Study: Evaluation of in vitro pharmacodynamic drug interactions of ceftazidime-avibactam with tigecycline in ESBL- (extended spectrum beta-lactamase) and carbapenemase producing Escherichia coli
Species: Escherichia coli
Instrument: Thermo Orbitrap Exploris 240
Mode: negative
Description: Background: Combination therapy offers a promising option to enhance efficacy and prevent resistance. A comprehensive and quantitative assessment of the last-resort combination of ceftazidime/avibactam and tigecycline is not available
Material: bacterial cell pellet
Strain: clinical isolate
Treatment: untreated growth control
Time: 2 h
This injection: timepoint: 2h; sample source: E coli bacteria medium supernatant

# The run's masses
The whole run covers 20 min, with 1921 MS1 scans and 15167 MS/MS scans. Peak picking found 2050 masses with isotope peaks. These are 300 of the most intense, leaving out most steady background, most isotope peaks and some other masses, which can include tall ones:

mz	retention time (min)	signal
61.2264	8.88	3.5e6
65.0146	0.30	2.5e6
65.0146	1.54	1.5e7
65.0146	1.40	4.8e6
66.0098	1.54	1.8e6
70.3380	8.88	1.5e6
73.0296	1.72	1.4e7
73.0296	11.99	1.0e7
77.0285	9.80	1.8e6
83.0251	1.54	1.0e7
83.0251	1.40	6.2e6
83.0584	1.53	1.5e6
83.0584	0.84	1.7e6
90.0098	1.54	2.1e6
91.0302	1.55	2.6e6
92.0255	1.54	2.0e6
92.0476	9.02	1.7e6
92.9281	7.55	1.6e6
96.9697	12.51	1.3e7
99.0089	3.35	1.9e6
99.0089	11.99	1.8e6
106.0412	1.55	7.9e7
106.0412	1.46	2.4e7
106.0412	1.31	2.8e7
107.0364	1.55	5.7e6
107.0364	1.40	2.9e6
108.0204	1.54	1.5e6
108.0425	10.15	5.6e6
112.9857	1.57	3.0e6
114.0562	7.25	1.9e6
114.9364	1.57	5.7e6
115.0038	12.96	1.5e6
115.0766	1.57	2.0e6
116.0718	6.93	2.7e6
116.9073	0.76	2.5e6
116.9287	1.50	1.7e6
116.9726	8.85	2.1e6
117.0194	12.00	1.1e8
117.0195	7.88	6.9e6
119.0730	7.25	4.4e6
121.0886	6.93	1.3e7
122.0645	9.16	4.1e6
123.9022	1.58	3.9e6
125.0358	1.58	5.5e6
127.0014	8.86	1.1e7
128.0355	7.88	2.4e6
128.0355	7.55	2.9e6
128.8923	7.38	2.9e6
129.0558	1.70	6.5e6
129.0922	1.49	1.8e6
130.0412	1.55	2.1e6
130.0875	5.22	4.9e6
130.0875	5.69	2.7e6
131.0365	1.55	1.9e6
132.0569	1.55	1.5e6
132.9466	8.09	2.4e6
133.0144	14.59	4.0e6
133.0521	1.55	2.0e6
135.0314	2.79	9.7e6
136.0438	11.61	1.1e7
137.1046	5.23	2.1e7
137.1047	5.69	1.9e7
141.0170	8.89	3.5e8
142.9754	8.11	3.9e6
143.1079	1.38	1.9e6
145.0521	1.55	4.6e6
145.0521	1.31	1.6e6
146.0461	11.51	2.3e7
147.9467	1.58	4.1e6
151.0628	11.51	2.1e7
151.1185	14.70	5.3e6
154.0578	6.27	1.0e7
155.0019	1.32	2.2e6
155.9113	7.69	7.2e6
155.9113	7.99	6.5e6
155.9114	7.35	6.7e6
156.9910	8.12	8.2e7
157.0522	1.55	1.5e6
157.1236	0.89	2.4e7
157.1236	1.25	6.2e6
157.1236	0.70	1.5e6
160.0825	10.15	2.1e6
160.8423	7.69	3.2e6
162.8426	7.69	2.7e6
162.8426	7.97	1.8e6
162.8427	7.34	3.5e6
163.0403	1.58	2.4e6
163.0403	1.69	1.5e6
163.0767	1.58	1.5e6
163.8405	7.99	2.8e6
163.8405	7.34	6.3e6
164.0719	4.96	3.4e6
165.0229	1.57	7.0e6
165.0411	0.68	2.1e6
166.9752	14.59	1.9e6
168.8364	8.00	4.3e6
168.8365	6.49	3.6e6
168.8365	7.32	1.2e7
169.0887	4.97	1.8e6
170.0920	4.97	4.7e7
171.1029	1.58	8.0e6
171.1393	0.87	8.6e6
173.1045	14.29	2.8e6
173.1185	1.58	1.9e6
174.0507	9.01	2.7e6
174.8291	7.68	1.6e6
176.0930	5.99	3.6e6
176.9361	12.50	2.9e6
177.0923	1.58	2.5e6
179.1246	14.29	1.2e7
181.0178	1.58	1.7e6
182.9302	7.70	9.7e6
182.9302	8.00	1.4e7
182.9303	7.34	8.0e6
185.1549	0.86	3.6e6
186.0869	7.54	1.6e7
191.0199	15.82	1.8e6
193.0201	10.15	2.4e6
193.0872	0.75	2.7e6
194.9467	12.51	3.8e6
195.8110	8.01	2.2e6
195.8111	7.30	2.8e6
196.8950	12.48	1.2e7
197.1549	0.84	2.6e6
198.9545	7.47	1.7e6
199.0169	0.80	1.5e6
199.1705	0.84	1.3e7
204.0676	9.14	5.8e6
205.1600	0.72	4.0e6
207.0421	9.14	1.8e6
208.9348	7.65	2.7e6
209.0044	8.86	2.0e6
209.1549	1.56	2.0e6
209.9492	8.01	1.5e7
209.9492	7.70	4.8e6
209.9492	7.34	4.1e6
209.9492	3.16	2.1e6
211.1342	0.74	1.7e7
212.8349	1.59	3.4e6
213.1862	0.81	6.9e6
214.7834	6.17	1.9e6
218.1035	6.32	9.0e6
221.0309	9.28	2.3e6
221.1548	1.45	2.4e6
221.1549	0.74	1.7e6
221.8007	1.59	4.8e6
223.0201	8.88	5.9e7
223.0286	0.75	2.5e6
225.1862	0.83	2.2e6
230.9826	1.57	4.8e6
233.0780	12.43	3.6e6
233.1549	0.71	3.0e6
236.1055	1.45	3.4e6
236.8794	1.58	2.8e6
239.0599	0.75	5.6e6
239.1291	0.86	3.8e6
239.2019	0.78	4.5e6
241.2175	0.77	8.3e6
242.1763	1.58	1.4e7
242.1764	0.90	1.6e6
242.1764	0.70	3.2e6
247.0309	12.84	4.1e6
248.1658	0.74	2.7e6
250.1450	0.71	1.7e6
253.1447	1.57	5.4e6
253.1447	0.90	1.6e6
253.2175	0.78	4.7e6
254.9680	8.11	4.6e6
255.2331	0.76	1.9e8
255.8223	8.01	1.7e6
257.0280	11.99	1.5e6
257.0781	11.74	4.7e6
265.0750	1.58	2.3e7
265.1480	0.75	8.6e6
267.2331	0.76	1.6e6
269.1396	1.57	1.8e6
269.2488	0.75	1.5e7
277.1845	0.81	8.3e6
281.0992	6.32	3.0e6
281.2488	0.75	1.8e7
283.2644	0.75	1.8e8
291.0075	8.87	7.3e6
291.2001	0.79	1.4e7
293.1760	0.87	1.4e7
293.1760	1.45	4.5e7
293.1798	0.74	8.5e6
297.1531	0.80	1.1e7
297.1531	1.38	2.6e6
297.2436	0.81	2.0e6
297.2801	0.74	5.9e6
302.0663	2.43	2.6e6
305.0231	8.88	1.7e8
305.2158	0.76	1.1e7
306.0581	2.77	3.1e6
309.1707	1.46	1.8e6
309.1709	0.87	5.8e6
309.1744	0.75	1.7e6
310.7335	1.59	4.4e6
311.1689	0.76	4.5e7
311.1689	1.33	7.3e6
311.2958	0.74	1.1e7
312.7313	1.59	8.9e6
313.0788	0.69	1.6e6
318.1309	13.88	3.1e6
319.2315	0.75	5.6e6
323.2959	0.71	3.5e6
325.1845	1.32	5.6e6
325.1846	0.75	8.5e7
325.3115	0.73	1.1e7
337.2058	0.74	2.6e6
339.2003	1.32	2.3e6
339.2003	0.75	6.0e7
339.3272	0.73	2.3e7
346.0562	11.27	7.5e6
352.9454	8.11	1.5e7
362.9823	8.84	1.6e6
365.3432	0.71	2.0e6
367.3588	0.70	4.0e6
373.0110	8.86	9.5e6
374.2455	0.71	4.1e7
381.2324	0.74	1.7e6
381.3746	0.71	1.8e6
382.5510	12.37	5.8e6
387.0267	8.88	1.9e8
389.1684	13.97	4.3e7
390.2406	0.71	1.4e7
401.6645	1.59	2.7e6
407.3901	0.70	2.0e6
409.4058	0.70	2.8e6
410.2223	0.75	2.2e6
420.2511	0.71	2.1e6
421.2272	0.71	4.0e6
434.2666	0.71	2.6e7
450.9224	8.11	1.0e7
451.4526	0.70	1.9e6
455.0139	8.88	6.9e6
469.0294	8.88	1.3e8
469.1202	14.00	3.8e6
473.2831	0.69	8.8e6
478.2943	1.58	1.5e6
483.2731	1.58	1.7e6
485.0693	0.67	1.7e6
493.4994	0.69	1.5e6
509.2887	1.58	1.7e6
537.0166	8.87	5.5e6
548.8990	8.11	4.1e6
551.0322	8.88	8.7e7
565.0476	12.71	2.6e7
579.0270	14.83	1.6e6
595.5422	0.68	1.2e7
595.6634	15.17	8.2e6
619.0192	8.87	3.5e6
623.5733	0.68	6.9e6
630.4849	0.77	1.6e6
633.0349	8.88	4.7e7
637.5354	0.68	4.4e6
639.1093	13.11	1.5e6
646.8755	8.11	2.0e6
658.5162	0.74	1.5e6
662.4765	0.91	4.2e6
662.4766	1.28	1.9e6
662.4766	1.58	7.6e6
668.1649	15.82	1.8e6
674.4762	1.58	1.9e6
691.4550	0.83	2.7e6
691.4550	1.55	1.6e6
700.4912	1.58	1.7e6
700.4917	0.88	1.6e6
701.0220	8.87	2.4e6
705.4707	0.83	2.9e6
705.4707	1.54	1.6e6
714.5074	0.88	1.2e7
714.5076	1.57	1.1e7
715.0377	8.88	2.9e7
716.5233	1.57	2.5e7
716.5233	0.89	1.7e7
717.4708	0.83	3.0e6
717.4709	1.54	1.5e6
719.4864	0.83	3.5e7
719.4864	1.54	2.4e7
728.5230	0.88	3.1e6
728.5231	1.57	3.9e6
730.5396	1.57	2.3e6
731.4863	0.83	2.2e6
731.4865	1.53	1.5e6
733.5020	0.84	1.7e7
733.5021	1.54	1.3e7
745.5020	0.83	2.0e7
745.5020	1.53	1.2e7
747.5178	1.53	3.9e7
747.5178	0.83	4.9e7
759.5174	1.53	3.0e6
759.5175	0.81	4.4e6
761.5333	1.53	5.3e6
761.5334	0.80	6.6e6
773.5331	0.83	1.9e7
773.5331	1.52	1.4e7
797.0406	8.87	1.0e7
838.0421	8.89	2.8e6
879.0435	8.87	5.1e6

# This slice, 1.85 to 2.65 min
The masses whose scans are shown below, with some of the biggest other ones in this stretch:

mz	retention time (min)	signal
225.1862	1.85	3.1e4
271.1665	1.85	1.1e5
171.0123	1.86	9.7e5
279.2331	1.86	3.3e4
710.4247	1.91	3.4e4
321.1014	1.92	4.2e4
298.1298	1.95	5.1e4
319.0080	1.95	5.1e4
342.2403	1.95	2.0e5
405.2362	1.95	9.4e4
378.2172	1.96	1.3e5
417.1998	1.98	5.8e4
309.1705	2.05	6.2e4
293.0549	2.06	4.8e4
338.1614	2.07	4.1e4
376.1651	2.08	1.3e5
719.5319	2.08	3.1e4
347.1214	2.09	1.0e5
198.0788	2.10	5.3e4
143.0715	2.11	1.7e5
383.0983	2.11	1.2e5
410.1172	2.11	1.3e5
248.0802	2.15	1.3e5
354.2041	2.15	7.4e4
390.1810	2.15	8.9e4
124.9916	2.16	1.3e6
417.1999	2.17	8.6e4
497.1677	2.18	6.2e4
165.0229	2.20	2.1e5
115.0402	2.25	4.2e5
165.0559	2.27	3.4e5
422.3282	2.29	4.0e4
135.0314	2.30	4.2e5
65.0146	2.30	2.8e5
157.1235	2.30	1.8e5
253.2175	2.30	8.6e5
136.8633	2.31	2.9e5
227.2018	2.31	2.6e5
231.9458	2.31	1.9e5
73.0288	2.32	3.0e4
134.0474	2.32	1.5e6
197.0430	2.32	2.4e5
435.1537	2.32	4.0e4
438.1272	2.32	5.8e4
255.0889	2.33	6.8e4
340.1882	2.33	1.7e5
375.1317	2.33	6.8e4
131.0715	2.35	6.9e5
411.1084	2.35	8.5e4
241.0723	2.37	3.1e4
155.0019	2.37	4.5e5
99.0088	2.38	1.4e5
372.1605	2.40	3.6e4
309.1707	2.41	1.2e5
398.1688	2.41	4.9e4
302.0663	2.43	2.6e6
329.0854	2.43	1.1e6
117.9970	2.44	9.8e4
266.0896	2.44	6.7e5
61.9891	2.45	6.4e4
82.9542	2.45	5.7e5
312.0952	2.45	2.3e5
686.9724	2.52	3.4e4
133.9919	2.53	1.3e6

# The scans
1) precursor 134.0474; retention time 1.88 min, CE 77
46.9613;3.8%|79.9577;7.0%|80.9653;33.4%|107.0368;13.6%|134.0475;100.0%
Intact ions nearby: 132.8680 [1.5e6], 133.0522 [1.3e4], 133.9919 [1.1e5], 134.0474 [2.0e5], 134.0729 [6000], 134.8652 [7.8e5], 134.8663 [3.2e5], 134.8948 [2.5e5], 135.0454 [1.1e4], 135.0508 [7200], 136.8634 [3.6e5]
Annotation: Ion formula C5H4N5-; adduct and structure open.

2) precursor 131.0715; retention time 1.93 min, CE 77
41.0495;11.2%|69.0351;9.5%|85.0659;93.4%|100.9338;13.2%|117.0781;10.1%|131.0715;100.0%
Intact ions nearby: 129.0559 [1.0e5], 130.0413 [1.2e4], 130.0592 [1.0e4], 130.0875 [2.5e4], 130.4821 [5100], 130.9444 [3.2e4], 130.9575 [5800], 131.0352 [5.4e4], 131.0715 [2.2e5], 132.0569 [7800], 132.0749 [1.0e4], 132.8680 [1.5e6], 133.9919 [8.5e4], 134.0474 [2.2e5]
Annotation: Ion formula C6H11O3-; adduct and structure open. (p = 1.00).
Peaks: 69.0351: C4H5O- (loss of C2H6O2); 85.0659: C5H9O- (loss of CH2O2); 131.0715: C6H11O3- (precursor)

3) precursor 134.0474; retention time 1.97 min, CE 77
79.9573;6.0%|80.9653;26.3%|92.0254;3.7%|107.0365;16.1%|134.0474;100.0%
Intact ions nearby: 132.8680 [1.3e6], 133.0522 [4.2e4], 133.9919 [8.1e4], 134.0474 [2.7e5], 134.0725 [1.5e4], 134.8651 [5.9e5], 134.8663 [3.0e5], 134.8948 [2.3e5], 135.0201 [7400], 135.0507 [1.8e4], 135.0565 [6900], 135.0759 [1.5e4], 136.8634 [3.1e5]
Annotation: Ion formula C5H4N5-; adduct and structure open.

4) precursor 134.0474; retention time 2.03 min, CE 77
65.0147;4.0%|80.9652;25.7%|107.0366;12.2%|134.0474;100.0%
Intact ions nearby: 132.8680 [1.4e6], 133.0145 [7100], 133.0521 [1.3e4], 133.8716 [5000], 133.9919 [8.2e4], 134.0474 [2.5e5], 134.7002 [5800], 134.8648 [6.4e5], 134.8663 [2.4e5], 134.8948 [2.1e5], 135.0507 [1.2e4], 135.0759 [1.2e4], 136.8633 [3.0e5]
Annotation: Ion formula C5H4N5-; adduct and structure open.

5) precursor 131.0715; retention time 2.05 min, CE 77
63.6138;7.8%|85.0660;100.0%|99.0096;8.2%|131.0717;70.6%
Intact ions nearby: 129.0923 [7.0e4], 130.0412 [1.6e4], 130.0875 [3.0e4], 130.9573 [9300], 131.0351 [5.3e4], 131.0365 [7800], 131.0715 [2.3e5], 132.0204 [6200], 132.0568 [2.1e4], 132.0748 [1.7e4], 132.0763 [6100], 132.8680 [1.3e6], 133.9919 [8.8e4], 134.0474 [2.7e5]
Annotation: Ion formula C6H11O3-; adduct and structure open. (p = 1.00).
Peaks: 85.0660: C5H9O- (loss of CH2O2); 131.0717: C6H11O3- (precursor)

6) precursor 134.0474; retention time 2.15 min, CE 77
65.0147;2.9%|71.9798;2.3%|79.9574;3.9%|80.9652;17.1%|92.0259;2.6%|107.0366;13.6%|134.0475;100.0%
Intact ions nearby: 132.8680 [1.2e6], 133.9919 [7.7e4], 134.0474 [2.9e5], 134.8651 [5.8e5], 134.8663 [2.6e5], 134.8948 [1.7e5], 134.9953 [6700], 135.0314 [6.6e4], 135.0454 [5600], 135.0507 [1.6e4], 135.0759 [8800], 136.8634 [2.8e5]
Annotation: Ion formula C5H4N5-; adduct and structure open.

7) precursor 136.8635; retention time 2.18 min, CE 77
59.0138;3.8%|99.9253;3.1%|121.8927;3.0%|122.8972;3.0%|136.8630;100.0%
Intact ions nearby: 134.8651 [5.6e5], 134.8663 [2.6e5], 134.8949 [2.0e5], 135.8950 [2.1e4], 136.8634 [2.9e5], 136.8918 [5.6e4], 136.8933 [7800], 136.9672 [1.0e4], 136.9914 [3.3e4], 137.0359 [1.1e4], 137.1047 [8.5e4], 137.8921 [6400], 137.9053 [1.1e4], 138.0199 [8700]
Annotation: Likely inorganic or metal-containing ion. This scan alone may not settle the call. (p = 0.78)

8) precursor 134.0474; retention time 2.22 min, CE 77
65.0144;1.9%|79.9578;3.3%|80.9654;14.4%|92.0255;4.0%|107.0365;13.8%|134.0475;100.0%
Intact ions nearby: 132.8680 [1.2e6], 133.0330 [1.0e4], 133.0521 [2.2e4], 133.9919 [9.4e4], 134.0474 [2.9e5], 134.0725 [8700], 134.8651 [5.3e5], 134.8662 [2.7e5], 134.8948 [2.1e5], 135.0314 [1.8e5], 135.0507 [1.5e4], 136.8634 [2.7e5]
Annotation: Ion formula C5H4N5-; adduct and structure open. (p = 1.00).
Peaks: 65.0144: C3HN2- (loss of C2H3N3); 92.0255: C4H2N3- (loss of CH2N2); 107.0365: C4H3N4- (loss of HCN); 134.0475: C5H4N5- (precursor)

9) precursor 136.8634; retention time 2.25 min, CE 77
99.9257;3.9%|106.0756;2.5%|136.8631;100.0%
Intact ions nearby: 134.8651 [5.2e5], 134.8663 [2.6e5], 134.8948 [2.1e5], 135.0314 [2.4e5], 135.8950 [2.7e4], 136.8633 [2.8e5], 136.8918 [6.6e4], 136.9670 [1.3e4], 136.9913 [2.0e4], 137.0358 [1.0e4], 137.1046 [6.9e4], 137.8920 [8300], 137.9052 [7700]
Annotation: Likely inorganic or metal-containing ion. This scan alone may not settle the call. (p = 0.78)

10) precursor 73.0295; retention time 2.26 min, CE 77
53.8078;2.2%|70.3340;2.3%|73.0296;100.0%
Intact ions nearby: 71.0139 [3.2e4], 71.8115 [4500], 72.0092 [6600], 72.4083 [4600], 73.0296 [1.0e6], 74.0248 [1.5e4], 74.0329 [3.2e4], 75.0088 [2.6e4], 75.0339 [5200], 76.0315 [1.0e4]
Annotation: Ion formula C3H5O2-; adduct and structure open. This scan alone may not settle the call.

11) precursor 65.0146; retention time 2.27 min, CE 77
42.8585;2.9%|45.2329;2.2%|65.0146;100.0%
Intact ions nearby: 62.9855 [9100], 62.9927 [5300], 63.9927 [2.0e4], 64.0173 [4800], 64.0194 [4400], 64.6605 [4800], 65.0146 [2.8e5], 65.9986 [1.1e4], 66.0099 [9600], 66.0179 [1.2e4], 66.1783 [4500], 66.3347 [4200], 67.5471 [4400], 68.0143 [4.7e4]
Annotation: Ion formula C3HN2-; adduct and structure open. This scan alone may not settle the call.

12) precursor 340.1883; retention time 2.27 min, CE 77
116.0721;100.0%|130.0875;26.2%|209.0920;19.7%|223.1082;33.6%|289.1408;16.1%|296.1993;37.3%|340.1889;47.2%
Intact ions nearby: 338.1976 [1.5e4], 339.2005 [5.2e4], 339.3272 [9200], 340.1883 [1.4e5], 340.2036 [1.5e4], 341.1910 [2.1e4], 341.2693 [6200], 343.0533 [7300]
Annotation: Ion formula C16H26N3O5-; adduct and structure open. (p = 0.99).
Peaks: 116.0721: C5H10NO2-; 130.0875: C6H12NO2-; 223.1082: C11H15N2O3-; 296.1993: C15H26N3O3- (loss of CO2); 340.1889: C16H26N3O5- (precursor)

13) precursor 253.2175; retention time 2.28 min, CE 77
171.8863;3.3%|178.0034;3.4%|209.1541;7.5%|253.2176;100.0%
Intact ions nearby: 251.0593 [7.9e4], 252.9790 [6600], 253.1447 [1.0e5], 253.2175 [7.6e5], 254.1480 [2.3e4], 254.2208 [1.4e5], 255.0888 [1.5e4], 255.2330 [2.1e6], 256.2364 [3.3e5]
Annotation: Ion formula C16H29O2-; adduct and structure open. Possibly formed in the source. (p = 1.00).
Peaks: 209.1541: C13H21O2- (loss of C3H8); 253.2176: C16H29O2- (precursor)

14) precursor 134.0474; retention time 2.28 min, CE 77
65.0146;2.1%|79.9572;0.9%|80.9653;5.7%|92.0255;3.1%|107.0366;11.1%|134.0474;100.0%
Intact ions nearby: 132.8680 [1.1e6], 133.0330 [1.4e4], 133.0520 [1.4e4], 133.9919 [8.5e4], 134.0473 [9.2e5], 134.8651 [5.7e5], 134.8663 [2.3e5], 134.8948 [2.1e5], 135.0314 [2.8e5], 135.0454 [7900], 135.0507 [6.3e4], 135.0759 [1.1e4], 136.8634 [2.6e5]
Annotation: [M-H]- of C5H5N5; probably Adenine, Nc1nc[nH]c2ncnc1-2 or a near isomer. (p = 0.72).
Ranked candidates for C5H5N5 [M-H]-: Adenine, Nc1nc[nH]c2ncnc1-2, p=0.46; something else, p=0.54
Peaks: 65.0146: C3HN2- (loss of C2H3N3); 92.0255: C4H2N3- (loss of CH2N2); 107.0366: C4H3N4- (loss of HCN); 134.0474: C5H4N5- (precursor)

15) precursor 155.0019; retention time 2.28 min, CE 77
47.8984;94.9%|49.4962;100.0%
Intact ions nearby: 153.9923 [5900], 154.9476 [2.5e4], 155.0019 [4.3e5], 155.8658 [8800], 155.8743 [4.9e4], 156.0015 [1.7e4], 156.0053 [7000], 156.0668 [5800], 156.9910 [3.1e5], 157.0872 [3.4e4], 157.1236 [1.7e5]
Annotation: Ion formula probably C3H7O5S-. This scan alone may not settle the call. Some main peaks are unassigned, so the spectrum may be mixed.

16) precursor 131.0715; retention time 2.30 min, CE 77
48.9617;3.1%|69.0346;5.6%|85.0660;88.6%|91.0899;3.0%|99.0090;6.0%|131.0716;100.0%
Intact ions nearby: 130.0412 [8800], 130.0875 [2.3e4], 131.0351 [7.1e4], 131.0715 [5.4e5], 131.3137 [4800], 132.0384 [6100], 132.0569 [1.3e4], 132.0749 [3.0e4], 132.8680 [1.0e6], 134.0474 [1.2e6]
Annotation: Ion formula C6H11O3-; adduct and structure open. (p = 1.00). Class: Fatty Acyls.
Peaks: 69.0346: C4H5O- (loss of C2H6O2); 85.0660: C5H9O- (loss of CH2O2); 131.0716: C6H11O3- (precursor)

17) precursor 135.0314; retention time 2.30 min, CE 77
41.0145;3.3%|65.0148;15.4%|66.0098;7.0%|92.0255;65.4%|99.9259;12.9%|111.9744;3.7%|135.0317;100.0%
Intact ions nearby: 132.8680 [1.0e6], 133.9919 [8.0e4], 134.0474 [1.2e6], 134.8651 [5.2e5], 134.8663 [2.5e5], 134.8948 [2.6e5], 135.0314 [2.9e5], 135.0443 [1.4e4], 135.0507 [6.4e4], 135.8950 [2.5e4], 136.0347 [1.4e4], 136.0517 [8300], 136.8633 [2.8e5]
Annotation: Ion formula C5H3N4O-; adduct and structure open. This scan alone may not settle the call. (p = 0.98) The spectrum may be mixed.
Peaks: 65.0148: C3HN2- (loss of C2H2N2O); 92.0255: C4H2N3- (loss of HNCO); 135.0317: C5H3N4O- (precursor)

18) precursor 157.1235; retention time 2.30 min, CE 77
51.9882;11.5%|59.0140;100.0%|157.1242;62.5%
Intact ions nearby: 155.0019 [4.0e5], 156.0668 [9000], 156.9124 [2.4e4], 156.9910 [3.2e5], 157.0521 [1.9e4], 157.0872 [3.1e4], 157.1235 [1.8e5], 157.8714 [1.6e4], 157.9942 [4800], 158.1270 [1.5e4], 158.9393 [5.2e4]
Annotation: Ion C9H17O2-, likely [M-H]- of C9H18O2; structure open. (p = 0.75) The spectrum may be mixed.
Peaks: 59.0140: C2H3O2- (loss of C7H14); 157.1242: C9H17O2- (precursor)

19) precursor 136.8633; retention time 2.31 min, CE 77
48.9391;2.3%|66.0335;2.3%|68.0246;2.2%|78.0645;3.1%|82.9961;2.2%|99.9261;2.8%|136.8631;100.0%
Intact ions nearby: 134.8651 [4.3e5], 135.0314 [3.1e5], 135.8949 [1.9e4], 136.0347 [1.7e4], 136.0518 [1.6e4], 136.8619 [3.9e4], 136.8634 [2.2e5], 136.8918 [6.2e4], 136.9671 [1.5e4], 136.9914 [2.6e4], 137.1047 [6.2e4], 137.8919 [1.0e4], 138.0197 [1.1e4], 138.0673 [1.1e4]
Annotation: Likely inorganic or metal-containing ion. This scan alone may not settle the call. (p = 0.78)

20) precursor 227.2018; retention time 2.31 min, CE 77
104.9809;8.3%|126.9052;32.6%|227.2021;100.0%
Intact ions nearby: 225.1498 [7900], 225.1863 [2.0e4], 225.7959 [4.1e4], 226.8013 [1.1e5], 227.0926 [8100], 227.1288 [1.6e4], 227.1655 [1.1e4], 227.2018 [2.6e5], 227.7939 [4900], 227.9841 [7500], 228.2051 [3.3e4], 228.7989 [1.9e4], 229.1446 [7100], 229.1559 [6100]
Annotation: Ion formula C14H27O2-; adduct and structure open. This scan alone may not settle the call.

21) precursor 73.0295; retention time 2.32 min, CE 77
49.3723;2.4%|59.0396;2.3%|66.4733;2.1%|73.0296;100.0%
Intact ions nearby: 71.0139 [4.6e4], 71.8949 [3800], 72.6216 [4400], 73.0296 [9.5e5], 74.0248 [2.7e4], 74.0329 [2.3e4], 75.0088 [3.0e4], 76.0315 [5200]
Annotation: Ion formula C3H5O2-; adduct and structure open. This scan alone may not settle the call.

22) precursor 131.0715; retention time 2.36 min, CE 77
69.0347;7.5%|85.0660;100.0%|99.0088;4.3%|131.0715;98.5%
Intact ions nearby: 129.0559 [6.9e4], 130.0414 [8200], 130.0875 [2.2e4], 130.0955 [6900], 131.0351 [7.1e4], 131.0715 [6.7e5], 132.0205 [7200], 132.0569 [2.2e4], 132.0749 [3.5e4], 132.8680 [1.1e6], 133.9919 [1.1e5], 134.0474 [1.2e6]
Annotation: Ion formula C6H11O3-; adduct and structure open. (p = 1.00).
Peaks: 69.0347: C4H5O- (loss of C2H6O2); 85.0660: C5H9O- (loss of CH2O2); 131.0715: C6H11O3- (precursor)

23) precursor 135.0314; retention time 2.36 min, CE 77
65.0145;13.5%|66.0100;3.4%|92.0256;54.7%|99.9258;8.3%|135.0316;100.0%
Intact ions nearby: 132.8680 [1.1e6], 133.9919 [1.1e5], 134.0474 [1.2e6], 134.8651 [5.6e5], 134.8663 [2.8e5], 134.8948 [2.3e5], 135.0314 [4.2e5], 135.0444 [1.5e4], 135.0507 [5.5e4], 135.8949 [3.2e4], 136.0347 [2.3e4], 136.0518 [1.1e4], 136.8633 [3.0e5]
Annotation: Ion formula C5H3N4O-; adduct and structure open. (p = 1.00).
Peaks: 65.0145: C3HN2- (loss of C2H2N2O); 92.0256: C4H2N3- (loss of HNCO); 135.0316: C5H3N4O- (precursor)

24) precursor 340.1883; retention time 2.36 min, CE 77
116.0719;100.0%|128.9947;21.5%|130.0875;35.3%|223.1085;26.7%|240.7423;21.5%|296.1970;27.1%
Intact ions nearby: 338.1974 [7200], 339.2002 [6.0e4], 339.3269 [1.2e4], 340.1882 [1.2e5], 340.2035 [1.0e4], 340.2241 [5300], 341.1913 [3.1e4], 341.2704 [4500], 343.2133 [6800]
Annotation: Ion C16H26N3O5-, likely [M-H]- of C16H27N3O5; structure open. (p = 0.97).
Ranked candidates for C16H27N3O5 [M-H]-: CCC(C)C(NC(=O)C1CCC(=O)N1)C(=O)NC(C(=O)O)C(C)C (in silico), p=0.06; CC(C)CC(NC(=O)C1CCC(=O)N1)C(=O)NC(C(=O)O)C(C)C (in silico), p=0.04; something else, p=0.90
Peaks: 116.0719: C5H10NO2-; 128.9947: C3HN2O4-; 130.0875: C6H12NO2-; 223.1085: C11H15N2O3-

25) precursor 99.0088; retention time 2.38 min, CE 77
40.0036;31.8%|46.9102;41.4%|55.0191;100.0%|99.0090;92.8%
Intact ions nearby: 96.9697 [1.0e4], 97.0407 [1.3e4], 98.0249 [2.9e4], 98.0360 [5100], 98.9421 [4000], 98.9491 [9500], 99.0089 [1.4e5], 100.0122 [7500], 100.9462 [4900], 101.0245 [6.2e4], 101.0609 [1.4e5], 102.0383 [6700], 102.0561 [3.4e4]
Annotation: Ion C4H3O3-, likely [M-H]- of C4H4O3; structure open. (p = 0.97).
Ranked candidates for C4H4O3 [M-H]-: Succinic anhydride, O=C1CCC(=O)O1, p=0.12; 4-oxobut-3-enoic acid, O=C=CCC(=O)O, p=0.04; 3-methyloxirene-2-carboxylic acid, CC1=C(C(=O)O)O1, p=0.03; something else, p=0.81
Peaks: 55.0191: C3H3O- (loss of CO2); 99.0090: C4H3O3- (precursor)

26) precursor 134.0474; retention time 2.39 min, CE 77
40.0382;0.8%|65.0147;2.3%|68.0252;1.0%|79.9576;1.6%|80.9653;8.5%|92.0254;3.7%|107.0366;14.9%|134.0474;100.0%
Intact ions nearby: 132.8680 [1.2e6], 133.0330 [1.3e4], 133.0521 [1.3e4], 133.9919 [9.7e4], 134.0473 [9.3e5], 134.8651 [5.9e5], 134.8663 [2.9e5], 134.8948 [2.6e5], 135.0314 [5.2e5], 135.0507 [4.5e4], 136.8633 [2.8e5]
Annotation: Ion formula C5H4N5-; adduct and structure open. Possibly formed in the source. (p = 1.00).
Peaks: 65.0147: C3HN2- (loss of C2H3N3); 92.0254: C4H2N3- (loss of CH2N2); 107.0366: C4H3N4- (loss of HCN); 134.0474: C5H4N5- (precursor)

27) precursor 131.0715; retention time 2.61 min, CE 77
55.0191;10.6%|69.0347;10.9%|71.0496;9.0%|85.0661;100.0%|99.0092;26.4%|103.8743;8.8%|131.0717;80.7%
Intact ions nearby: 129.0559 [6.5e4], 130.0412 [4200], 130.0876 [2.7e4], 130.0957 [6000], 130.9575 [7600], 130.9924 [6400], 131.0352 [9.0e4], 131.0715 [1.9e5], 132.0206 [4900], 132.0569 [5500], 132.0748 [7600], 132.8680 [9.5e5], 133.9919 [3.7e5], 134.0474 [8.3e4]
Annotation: Ion formula C6H11O3-; adduct and structure open. (p = 1.00).
Peaks: 55.0191: C3H3O- (loss of C3H8O2); 69.0347: C4H5O- (loss of C2H6O2); 71.0496: C4H7O- (loss of C2H4O2); 85.0661: C5H9O- (loss of CH2O2); 131.0717: C6H11O3- (precursor)

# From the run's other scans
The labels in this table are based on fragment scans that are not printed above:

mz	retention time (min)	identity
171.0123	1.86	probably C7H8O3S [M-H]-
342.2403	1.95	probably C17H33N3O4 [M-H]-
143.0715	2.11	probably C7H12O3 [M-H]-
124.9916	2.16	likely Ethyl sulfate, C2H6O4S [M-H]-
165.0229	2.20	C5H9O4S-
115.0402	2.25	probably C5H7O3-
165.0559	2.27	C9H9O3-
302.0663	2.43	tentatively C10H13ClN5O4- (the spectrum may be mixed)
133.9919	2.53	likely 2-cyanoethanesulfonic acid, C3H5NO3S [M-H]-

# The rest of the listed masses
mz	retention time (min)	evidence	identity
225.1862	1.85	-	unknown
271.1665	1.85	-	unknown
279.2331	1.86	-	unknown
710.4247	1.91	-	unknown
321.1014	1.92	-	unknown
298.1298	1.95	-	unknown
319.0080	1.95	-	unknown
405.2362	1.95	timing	probably [M+NO3]- of the molecule that gives 342.2403 (C17H33N3O4)
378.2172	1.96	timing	probably [M+Cl]- of the molecule that gives 342.2403 (C17H33N3O4)
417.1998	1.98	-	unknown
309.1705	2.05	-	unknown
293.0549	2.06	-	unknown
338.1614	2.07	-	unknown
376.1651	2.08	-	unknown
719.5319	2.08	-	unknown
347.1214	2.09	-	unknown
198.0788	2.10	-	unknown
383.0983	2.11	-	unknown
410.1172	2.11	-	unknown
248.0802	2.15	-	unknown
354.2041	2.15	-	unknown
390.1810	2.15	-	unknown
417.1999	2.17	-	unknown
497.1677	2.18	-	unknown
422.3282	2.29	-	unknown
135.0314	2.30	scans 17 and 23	probably C5H3N4O- (the spectrum may be mixed)
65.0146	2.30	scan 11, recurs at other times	probably C3HN2- (perhaps background, or a peak's tail)
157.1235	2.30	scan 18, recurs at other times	probably C9H18O2 [M-H]- (the spectrum may be mixed) (perhaps background, or a peak's tail)
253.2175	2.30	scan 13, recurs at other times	C16H29O2- (perhaps background, or a peak's tail)
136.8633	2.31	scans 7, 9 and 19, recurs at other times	probably an inorganic or metal-containing ion (perhaps background, or a peak's tail)
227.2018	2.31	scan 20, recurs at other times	probably C14H27O2- (perhaps background, or a peak's tail)
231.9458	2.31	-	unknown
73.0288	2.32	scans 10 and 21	probably C3H5O2-
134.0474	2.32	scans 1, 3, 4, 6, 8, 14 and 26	likely Adenine or an isomer, C5H5N5 [M-H]-
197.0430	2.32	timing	probably [M+NO3]- of the molecule that gives 134.0474 (likely Adenine or an isomer)
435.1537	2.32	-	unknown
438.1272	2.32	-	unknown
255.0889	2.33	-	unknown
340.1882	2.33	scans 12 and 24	probably C16H27N3O5 [M-H]-
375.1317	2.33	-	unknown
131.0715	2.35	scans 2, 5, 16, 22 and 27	C6H11O3-
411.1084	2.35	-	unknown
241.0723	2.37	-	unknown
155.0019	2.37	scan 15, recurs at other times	tentatively C3H7O5S- (the spectrum may be mixed) (perhaps background, or a peak's tail)
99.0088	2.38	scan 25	probably C4H4O3 [M-H]-
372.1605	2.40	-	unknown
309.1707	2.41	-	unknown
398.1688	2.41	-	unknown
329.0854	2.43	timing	probably [M+NO3]- of the molecule that gives 302.0663 (tentatively C10H13N5O4)
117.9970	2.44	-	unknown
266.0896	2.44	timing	probably [M-H]- of the molecule that gives 302.0663 (tentatively C10H13N5O4)
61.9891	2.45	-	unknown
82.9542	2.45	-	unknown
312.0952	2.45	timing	probably [M+HCOO]- of the molecule that gives 302.0663 (tentatively C10H13N5O4)
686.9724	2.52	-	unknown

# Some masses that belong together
- At 1.95 min, 3 masses probably come from one molecule, C17H33N3O4: 342.2403 [M-H]-, 378.2172 [M+Cl]- and 405.2362 [M+NO3]-.
- At 2.32 min, 2 masses probably come from one molecule, likely Adenine or an isomer (C5H5N5): 134.0474 [M-H]- and 197.0430 [M+NO3]-.
- At 2.43 min, 4 masses probably come from one molecule, C10H13N5O4: 302.0663 [M+Cl]-, 266.0896 [M-H]-, 312.0952 [M+HCOO]- and 329.0854 [M+NO3]-.